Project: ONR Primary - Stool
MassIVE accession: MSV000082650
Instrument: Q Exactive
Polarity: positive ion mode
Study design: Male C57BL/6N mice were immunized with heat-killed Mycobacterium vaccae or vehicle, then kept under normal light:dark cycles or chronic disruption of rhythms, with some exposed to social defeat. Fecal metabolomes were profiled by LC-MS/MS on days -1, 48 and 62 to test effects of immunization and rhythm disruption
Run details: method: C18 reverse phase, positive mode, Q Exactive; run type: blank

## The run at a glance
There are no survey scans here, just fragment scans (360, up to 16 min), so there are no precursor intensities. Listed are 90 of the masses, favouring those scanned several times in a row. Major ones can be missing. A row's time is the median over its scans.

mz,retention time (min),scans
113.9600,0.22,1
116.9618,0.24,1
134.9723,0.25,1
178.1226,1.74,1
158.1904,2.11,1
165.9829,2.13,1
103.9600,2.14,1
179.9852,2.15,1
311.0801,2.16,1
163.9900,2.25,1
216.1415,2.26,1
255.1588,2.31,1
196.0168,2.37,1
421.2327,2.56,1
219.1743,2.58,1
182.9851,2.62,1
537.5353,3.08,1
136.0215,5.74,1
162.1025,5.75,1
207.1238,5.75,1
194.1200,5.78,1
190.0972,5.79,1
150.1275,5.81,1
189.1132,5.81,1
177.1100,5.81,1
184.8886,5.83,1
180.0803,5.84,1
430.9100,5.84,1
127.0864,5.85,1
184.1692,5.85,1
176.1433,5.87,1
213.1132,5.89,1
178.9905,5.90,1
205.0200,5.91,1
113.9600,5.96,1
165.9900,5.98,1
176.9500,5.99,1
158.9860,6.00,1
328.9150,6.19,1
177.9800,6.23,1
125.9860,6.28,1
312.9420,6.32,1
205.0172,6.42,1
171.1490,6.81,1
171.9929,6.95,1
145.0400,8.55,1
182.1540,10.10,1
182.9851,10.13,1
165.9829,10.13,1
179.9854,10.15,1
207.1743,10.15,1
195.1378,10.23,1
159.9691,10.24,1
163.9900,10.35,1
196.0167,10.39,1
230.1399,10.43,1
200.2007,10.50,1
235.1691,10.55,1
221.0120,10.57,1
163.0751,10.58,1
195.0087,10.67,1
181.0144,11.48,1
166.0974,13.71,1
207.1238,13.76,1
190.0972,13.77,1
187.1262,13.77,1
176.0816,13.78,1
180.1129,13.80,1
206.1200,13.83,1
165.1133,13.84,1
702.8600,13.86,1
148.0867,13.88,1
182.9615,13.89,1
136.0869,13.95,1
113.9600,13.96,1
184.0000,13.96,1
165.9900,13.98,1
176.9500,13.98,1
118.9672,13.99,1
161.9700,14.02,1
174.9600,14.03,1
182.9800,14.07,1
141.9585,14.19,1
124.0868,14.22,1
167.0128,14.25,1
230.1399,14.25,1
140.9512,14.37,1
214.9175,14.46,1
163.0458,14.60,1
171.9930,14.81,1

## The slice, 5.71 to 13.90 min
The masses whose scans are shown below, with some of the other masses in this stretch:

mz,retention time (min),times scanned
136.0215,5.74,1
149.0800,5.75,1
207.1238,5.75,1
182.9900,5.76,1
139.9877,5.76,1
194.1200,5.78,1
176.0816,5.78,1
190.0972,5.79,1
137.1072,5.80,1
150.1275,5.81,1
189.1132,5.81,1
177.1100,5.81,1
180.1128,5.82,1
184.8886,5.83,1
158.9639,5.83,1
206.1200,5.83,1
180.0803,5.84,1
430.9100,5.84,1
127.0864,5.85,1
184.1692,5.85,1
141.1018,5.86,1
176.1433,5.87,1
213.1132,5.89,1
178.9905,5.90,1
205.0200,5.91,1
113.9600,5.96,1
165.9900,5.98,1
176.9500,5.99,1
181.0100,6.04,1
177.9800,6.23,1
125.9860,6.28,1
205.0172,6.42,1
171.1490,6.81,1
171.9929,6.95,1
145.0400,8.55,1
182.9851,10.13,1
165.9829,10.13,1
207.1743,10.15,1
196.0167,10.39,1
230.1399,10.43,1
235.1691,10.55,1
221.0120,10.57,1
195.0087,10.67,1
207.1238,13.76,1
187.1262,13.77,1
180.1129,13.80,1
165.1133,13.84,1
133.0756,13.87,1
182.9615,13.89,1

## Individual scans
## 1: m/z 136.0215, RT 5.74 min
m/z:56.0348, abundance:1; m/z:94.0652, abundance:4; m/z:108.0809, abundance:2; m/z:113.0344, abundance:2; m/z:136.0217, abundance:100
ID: Ion formula probably C7H6NS+.

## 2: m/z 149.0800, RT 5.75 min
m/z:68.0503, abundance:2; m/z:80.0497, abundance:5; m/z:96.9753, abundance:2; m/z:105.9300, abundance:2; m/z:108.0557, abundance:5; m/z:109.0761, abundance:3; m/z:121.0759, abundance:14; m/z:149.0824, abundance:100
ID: Unknown.

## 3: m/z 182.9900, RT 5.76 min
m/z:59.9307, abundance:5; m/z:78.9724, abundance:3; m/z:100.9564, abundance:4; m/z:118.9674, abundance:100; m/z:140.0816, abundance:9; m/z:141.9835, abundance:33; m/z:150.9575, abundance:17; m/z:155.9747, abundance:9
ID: Reads as inorganic or metal-containing ion. Confidence 0.80.

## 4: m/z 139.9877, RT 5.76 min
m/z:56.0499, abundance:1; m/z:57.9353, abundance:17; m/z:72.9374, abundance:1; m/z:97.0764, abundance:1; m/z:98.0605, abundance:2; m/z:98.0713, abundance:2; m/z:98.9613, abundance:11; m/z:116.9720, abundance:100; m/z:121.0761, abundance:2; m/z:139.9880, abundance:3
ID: Reads as nickel adduct ion (NiC4H6N2+). Confidence 0.60.

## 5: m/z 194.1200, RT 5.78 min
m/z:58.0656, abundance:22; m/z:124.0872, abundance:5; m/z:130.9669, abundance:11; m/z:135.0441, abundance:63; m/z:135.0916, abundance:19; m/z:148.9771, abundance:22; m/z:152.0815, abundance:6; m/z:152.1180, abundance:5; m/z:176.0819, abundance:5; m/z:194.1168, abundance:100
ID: Unknown.

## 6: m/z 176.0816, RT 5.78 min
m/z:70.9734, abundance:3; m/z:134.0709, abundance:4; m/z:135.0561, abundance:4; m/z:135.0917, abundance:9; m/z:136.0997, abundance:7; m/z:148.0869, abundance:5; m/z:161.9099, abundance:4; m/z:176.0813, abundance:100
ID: Composition C9H10N3O+; not identified further.

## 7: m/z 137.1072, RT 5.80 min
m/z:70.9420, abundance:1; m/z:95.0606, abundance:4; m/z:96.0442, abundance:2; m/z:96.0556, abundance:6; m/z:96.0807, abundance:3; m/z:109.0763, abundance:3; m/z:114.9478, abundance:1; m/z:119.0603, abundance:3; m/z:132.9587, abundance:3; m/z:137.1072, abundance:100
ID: Composition C8H13N2+; not identified further.

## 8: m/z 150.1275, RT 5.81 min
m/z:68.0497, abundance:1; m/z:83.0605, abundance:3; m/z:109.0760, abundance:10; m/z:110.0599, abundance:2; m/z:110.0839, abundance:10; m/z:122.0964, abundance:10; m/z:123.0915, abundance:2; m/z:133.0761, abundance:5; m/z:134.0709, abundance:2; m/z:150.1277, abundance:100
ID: Composition C10H16N+; not identified further.

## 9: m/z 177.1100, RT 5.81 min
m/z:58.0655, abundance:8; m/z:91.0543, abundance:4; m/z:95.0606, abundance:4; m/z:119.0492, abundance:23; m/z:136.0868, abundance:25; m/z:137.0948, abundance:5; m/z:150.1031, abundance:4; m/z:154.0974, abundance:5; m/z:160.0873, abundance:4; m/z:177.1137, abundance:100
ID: Unassigned.

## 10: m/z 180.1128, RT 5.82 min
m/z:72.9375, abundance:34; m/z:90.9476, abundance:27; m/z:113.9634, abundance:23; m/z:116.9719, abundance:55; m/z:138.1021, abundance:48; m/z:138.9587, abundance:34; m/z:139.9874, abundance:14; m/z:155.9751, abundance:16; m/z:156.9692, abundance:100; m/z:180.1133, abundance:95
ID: Ion formula probably C9H14N3O+. The call may need more than this one scan.

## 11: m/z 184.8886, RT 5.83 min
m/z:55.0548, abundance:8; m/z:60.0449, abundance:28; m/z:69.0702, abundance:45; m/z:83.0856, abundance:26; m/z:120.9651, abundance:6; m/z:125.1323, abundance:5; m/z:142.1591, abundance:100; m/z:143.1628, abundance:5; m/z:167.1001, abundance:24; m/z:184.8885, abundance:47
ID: Unknown.

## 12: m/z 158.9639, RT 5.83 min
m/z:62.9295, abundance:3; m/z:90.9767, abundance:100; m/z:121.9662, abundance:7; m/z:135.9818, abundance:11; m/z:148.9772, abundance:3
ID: Reads as salt cluster ion. Confidence 0.80.

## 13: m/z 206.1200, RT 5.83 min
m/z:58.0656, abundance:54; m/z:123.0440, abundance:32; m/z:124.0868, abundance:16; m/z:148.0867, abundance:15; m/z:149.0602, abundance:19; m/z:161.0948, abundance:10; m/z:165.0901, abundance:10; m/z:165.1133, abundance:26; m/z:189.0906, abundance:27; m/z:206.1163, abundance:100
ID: No annotation.

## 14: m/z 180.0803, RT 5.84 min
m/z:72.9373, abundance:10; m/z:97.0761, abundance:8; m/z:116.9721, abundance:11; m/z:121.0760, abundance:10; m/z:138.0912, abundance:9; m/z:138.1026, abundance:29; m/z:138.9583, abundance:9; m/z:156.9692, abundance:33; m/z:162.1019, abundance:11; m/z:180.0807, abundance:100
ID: Not annotated.

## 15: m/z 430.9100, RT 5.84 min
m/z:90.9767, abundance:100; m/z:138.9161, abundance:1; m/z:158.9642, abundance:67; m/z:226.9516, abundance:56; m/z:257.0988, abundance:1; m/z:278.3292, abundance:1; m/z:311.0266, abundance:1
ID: Reads as salt cluster ion. Confidence 0.80.

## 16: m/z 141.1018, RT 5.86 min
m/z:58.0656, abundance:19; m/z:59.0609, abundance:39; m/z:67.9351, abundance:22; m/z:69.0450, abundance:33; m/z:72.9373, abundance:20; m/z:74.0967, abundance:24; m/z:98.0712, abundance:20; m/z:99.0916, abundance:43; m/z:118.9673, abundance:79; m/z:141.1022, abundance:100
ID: Likely formula C7H12N2O ([M+H]+, ion C7H13N2O+). Confidence 0.86.
Fragment ions:
- 58.0656 C3H8N+ (loss of C4H5NO)
- 59.0609 C2H7N2+ (loss of C5H6O)
- 69.0450 C3H5N2+ (loss of C4H8O)
- 74.0967 C4H12N+ (loss of C3HNO)
- 99.0916 C5H11N2+ (loss of C2H2O)
- 141.1022 C7H13N2O+ precursor

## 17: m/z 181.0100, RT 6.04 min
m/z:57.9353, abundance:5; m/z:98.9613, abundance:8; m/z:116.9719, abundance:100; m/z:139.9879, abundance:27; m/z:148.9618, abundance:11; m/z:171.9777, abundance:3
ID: Reads as inorganic or metal-containing ion. Confidence 0.80.

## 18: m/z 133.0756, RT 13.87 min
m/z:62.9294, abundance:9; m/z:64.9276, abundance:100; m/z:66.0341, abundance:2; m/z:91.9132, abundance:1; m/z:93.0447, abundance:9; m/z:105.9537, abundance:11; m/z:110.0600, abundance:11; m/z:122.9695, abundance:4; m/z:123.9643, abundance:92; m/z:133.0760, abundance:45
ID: No confident match or formula.

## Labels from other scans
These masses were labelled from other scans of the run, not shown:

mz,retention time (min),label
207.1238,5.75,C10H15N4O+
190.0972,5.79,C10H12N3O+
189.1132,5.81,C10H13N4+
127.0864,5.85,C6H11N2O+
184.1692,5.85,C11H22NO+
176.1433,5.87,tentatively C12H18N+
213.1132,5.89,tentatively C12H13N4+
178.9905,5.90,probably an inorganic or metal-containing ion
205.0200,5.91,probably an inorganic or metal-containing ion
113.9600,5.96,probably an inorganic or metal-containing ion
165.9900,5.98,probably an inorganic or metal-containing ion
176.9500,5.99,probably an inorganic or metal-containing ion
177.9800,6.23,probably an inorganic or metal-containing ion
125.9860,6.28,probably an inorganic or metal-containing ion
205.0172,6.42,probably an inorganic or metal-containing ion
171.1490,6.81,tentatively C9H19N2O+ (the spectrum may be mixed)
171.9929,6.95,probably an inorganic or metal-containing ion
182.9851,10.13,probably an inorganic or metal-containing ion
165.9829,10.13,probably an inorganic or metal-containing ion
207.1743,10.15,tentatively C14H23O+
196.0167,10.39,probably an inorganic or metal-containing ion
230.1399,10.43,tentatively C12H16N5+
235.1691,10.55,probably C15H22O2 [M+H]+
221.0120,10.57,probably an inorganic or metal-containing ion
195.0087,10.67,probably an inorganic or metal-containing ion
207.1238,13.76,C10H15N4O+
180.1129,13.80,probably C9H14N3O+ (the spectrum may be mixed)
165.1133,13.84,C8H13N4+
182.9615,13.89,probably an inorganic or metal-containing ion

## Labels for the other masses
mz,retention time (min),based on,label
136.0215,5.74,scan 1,tentatively C7H6NS+
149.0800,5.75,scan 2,no label
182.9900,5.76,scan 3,probably an inorganic or metal-containing ion
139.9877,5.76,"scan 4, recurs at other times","probably a nickel adduct ion (perhaps background, or a peak's tail)"
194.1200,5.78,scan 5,no label
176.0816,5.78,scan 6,probably C9H10N3O+
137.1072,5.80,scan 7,probably C8H13N2+
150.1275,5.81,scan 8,probably C10H16N+
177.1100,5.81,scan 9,no label
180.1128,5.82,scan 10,tentatively C9H14N3O+
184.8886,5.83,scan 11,no label
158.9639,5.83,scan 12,probably a salt cluster ion
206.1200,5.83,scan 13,no label
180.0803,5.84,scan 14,no label
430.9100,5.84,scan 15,probably a salt cluster ion
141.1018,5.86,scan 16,probably C7H12N2O [M+H]+
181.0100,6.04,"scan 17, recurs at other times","probably an inorganic or metal-containing ion (perhaps background, or a peak's tail)"
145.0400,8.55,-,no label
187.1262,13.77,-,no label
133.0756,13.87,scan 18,no label